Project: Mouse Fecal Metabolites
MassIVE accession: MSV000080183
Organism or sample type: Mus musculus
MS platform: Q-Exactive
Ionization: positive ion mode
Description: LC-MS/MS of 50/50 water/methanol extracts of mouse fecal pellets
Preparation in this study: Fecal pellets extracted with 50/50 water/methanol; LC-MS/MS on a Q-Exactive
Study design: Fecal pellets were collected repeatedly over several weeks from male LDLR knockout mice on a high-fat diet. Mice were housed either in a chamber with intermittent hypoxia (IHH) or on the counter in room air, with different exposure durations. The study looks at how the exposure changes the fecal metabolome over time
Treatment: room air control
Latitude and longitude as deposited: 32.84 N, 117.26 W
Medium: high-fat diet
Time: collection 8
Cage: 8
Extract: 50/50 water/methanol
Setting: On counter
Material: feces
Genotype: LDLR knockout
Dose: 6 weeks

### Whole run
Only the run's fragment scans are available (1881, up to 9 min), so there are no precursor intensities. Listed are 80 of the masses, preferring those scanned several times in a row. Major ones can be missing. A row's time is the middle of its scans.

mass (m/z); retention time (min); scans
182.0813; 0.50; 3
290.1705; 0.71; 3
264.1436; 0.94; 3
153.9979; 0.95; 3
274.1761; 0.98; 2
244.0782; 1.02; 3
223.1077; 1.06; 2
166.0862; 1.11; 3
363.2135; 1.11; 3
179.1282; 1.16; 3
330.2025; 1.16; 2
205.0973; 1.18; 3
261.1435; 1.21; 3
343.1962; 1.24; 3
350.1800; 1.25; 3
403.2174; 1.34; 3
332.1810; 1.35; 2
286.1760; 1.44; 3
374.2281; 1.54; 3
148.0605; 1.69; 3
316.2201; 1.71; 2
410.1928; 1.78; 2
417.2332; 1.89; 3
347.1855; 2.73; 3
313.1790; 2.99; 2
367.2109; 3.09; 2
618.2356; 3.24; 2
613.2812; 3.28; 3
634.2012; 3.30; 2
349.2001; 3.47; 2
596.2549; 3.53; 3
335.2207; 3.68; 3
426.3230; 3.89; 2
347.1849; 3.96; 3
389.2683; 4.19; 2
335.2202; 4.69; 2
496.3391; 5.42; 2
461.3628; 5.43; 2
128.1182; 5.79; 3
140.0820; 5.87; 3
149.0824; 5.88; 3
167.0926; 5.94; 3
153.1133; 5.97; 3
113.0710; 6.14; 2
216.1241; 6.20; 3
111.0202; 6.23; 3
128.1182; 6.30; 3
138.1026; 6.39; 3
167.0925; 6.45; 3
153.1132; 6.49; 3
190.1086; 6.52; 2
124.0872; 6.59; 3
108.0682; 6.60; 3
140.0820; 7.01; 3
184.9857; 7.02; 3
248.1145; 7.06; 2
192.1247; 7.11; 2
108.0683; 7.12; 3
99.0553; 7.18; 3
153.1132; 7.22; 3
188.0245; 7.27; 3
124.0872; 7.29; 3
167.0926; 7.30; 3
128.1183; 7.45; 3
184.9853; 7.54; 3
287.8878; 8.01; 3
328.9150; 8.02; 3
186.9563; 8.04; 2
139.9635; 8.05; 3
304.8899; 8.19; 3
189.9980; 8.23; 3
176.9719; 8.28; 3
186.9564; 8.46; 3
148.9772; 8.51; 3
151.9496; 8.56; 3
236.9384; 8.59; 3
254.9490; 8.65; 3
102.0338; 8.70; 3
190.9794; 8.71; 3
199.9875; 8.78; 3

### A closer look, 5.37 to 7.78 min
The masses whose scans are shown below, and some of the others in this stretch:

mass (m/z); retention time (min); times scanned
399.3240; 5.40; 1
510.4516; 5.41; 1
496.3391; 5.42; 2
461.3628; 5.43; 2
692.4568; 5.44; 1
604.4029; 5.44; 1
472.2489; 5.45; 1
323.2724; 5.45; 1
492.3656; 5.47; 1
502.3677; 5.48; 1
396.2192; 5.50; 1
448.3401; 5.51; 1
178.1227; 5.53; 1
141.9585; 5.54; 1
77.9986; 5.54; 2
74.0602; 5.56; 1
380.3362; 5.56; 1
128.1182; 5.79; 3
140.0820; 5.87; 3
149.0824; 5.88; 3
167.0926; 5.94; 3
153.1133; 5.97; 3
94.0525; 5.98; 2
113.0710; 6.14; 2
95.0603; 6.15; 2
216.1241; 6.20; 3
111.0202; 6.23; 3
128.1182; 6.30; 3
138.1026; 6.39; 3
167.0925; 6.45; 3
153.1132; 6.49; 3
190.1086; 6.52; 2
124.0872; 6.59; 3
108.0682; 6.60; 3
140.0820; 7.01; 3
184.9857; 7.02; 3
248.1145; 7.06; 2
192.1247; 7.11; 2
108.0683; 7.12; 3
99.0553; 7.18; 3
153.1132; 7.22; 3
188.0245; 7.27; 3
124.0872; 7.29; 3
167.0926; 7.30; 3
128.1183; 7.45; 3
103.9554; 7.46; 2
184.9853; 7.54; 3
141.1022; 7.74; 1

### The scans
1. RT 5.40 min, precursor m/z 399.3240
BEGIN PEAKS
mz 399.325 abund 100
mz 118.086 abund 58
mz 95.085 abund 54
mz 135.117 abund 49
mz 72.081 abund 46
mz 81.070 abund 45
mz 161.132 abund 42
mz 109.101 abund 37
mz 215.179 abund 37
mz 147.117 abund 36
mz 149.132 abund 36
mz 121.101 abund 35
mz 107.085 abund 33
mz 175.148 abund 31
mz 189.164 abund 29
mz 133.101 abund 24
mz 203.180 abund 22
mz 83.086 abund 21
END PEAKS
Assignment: Assigned product ions: 135.117 C10H15+, 95.085 C7H11+, 81.070 C6H9+. Ion formula C27H43O2+; adduct and structure open. Class: Steroids and steroid derivatives.
Candidates, with the chance of each:
- 3-hydroxy-5-cholestenoic acid, CC(CCCC(C)C1CCC2C3CC=C4CC(O)CCC4(C)C3CCC12C)C(=O)O as [M+H-H2O]+, p=0.11
- 3beta,7beta-Dihydroxy-5beta-cholestan-26-oic acid, CC(CCCC(C)C1CCC2C3C(O)CC4CC(O)CCC4(C)C3CCC12C)C(=O)O as [M+H-2H2O]+, p=0.08
- CC(CCC(O)C(C)C(=O)O)C1CCC2C3CCC4CC(O)CCC4(C)C3CCC12C as [M+H-2H2O]+, p=0.03
- none of these, p=0.78

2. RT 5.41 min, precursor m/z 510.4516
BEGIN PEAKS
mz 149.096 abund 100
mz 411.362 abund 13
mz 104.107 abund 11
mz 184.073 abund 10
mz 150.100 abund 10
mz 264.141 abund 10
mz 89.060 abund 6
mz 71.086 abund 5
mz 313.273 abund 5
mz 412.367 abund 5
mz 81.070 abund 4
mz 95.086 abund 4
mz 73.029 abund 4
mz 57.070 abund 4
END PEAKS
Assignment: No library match. Formula candidates: C31H60NO4+ 0.68. Under C31H60NO4+: assigned product ions: 411.362 C29H47O+, 149.096 C10H13O+, 104.107 C5H14NO+, 71.086 C5H11+.

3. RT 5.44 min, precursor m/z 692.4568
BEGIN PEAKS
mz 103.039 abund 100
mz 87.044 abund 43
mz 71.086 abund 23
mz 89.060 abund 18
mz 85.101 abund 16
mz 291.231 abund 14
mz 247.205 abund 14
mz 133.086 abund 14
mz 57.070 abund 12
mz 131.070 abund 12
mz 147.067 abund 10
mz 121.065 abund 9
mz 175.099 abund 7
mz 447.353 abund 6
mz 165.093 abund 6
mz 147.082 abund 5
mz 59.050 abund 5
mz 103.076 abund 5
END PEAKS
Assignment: Tentatively CCCCCCCCCc1ccc(OCCOCCOCCOCCOCCOCCOCCOCCOCCOCC(=O)O)cc1 or a related isomer (C35H62O12, [M+NH4]+).
Candidates for C35H62O12 [M+NH4]+, with the chance of each:
- CCCCCCCCCc1ccc(OCCOCCOCCOCCOCCOCCOCCOCCOCCOCC(=O)O)cc1, p=0.42
- CCC(C)CCC(CC)c1ccc(OCCOCCOCCOCCOCCOCCOCCOCCOCCOCC(=O)O)cc1, p=0.06
- none of these, p=0.52

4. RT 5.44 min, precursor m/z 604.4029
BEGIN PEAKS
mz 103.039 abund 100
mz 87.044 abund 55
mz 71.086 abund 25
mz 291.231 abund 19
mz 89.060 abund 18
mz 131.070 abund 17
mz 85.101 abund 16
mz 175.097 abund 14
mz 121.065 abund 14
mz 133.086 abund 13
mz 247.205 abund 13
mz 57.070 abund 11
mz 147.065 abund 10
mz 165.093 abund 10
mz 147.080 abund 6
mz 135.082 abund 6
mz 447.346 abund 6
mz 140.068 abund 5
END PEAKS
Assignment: Fragments: 103.039 C4H7O3+, 87.044 C4H7O2+. Tentatively CCCCCCCCCc1ccc(OCCOCCOCCOCCOCCOCCOCCOCC(=O)O)cc1 or a related isomer (C31H54O10, [M+NH4]+).
Candidates for C31H54O10 [M+NH4]+, with the chance of each:
- CCCCCCCCCc1ccc(OCCOCCOCCOCCOCCOCCOCCOCC(=O)O)cc1, p=0.39
- CCC(C)CCC(CC)c1ccc(OCCOCCOCCOCCOCCOCCOCCOCC(=O)O)cc1, p=0.05
- CCCCCCC(C)(C)c1ccc(OCCOCCOCCOCCOCCOCCOCCOCC(=O)O)cc1 (in silico), p=0.03
- none of these, p=0.53

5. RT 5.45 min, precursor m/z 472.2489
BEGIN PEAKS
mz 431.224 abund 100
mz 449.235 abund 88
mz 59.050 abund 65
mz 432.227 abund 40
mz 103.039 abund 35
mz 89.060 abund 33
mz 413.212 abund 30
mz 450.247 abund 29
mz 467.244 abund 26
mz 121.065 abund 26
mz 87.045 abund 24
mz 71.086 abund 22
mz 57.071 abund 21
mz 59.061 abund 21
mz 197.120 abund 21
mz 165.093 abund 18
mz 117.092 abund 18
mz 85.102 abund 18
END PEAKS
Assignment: Ion formula probably C23H39NO7P+. This spectrum alone may not be enough to confirm it.

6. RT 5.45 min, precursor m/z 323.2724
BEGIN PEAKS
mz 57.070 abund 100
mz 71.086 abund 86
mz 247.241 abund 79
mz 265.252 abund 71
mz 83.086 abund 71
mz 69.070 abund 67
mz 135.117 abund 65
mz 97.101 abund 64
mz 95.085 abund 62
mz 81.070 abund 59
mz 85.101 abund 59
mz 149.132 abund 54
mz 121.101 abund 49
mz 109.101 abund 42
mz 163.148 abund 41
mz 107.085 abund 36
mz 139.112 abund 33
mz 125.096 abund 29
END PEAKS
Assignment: Ion formula probably C24H35+. This scan alone may not settle the call.

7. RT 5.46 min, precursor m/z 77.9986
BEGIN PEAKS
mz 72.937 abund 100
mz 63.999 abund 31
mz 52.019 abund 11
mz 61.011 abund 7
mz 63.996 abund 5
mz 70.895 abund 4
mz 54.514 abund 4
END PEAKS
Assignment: Likely inorganic or metal-containing ion. This scan alone may not settle the call.

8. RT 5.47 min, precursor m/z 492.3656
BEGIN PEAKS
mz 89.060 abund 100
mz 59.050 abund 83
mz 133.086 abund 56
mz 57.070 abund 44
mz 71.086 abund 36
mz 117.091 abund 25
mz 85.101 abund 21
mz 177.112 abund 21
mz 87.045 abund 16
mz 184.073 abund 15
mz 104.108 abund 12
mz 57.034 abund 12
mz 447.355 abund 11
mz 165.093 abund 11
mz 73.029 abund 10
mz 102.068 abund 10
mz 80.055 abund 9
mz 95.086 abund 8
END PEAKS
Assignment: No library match. No confident formula. Fragments with one fitting formula: 89.060 C4H9O2+, 85.101 C6H13+, 71.086 C5H11+, 59.050 C3H7O+, 57.070 C4H9+. Often a marker: 89.060 (polyethylene glycol unit); isomers are possible.

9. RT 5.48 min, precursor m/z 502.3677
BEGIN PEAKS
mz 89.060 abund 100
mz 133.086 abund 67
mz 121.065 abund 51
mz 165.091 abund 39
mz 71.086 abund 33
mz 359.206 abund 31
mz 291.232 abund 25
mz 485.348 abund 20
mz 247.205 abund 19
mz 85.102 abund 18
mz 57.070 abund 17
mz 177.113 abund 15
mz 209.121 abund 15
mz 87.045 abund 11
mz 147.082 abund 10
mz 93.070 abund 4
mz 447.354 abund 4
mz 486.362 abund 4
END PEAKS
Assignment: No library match. No confident formula. Fragments with one fitting formula: 89.060 C4H9O2+, 87.045 C4H7O2+, 85.102 C6H13+, 71.086 C5H11+, 57.070 C4H9+. Often a marker: 89.060 (polyethylene glycol unit); isomers are possible.

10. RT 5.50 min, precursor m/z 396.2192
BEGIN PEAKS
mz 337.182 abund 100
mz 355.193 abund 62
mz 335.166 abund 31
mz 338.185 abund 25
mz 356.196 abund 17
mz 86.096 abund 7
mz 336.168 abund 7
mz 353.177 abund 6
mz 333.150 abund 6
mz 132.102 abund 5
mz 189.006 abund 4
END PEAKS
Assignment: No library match. Formula candidates: C24H30NO4+ 0.50; C21H34NO4S+ 0.37. Fragments with one fitting formula: 86.096 C5H12N+.

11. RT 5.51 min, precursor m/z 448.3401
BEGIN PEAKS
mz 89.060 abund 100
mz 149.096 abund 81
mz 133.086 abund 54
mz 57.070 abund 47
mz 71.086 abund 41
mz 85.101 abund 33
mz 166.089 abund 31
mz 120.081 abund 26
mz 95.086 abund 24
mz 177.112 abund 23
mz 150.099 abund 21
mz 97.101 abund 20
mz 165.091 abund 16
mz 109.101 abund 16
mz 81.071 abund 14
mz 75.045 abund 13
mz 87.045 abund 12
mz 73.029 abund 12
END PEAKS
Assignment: Ion formula probably C27H46NO4+. This scan alone may not settle the call.

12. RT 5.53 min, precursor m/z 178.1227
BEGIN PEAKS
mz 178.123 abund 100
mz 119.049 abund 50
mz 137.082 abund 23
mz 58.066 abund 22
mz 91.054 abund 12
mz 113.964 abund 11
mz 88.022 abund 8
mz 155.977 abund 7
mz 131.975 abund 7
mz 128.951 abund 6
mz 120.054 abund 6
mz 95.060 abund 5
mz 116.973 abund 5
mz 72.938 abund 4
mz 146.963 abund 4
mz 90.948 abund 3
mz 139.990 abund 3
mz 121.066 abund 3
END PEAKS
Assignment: Likely formula C11H16NO ([M]+, ion C11H16NO+).
Candidates for C11H16NO [M]+, with the chance of each:
- (2-formylphenyl)methyl-trimethylazanium, C[N+](C)(C)Cc1ccccc1C=O, p=0.34
- trimethyl(phenacyl)azanium, C[N+](C)(C)CC(=O)c1ccccc1, p=0.18
- (3-formylphenyl)methyl-trimethylazanium, C[N+](C)(C)Cc1cccc(C=O)c1, p=0.16
- (4-formylphenyl)methyl-trimethylazanium, C[N+](C)(C)Cc1ccc(C=O)cc1, p=0.05
- none of these, p=0.27

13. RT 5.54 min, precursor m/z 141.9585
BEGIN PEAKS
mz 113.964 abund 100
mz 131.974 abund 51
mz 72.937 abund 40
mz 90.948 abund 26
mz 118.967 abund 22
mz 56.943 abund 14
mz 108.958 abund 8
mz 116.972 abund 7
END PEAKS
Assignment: Likely inorganic or metal-containing ion.

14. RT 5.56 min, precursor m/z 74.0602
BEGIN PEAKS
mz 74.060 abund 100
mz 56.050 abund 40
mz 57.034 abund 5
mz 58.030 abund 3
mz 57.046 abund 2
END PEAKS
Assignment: Assigned ions: 58.030 C2H4NO+, 57.034 C3H5O+, 56.050 C3H6N+. Likely formula C3H7NO ([M+H]+, ion C3H8NO+).
Candidates for C3H7NO [M+H]+, with the chance of each:
- Aminoacetone, CC(=O)CN, p=0.42
- Acetone oxime, CC(C)=NO, p=0.06
- N-Methylacetamide, CNC(C)=O, p=0.03
- 3-Aminopropanal, NCCC=O, p=0.03
- none of these, p=0.46

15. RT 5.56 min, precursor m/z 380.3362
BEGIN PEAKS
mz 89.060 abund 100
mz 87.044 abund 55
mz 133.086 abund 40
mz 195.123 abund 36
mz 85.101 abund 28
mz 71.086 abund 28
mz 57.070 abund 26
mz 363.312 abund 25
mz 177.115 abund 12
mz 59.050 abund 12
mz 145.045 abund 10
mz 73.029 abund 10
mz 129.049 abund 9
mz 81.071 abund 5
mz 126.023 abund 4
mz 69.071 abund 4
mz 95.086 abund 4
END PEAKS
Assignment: Fragment formulas: 195.123 C8H19O5+, 87.044 C4H7O2+, 85.101 C6H13+, 71.086 C5H11+. [M+NH4]+ of C20H42O5; probably 3,6,9,12-Tetraoxatetracosan-1-ol, CCCCCCCCCCCCOCCOCCOCCOCCO or a near isomer. Class: Organooxygen compounds.

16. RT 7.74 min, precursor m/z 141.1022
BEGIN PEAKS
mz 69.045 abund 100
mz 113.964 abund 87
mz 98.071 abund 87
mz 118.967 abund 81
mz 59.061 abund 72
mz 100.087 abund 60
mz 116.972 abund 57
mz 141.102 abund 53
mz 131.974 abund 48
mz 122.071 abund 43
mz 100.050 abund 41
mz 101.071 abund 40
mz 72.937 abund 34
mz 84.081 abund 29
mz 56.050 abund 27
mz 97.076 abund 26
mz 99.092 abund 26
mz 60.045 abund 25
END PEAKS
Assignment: Fragments: 101.071 C4H9N2O+, 84.081 C5H10N+, 69.045 C3H5N2+, 59.061 C2H7N2+. Ion formula probably C7H13N2O+.

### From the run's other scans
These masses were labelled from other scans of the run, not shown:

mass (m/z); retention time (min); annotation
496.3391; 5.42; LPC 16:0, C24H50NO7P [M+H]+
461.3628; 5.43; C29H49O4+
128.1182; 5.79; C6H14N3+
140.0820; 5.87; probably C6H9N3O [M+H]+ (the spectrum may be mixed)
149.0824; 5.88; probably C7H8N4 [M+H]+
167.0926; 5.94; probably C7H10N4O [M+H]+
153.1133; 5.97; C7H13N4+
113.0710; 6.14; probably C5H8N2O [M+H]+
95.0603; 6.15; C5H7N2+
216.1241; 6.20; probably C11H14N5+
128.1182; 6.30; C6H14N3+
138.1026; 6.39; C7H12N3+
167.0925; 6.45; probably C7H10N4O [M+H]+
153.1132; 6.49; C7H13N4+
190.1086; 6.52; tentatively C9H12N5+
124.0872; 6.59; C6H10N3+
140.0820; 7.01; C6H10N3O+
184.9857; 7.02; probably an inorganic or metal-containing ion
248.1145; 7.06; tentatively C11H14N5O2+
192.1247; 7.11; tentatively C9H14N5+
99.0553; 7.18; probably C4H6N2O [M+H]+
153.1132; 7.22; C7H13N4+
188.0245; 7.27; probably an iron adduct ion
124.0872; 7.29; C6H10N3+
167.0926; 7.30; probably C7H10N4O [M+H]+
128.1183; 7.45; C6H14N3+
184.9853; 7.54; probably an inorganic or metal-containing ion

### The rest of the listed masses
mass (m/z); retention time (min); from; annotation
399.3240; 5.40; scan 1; C27H43O2+
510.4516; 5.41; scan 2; unlabelled
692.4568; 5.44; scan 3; tentatively CCCCCCCCCc1ccc(OCCOCCOCCOCCOCCOCCOCCOCCOCCOCC(=O)O)cc1 or an isomer, C35H62O12 [M+NH4]+, usually a lab contaminant
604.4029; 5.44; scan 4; tentatively CCCCCCCCCc1ccc(OCCOCCOCCOCCOCCOCCOCCOCC(=O)O)cc1 or an isomer, C31H54O10 [M+NH4]+, usually a lab contaminant
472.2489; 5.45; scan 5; tentatively C23H39NO7P+
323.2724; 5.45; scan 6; tentatively C24H35+
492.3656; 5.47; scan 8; unlabelled
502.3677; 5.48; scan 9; unlabelled
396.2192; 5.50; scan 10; unlabelled
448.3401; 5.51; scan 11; tentatively C27H46NO4+
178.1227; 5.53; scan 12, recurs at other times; probably C11H16NO [M]+ (perhaps background, or a peak's tail)
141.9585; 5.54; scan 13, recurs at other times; probably an inorganic or metal-containing ion (perhaps background, or a peak's tail)
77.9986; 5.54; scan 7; probably an inorganic or metal-containing ion
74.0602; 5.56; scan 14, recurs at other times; probably C3H7NO [M+H]+ (perhaps background, or a peak's tail)
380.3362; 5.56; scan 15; likely 3,6,9,12-Tetraoxatetracosan-1-ol or an isomer, C20H42O5 [M+NH4]+, usually a lab contaminant
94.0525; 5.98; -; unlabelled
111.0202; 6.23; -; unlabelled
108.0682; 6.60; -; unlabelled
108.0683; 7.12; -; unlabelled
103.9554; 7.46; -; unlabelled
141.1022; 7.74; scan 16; tentatively C7H13N2O+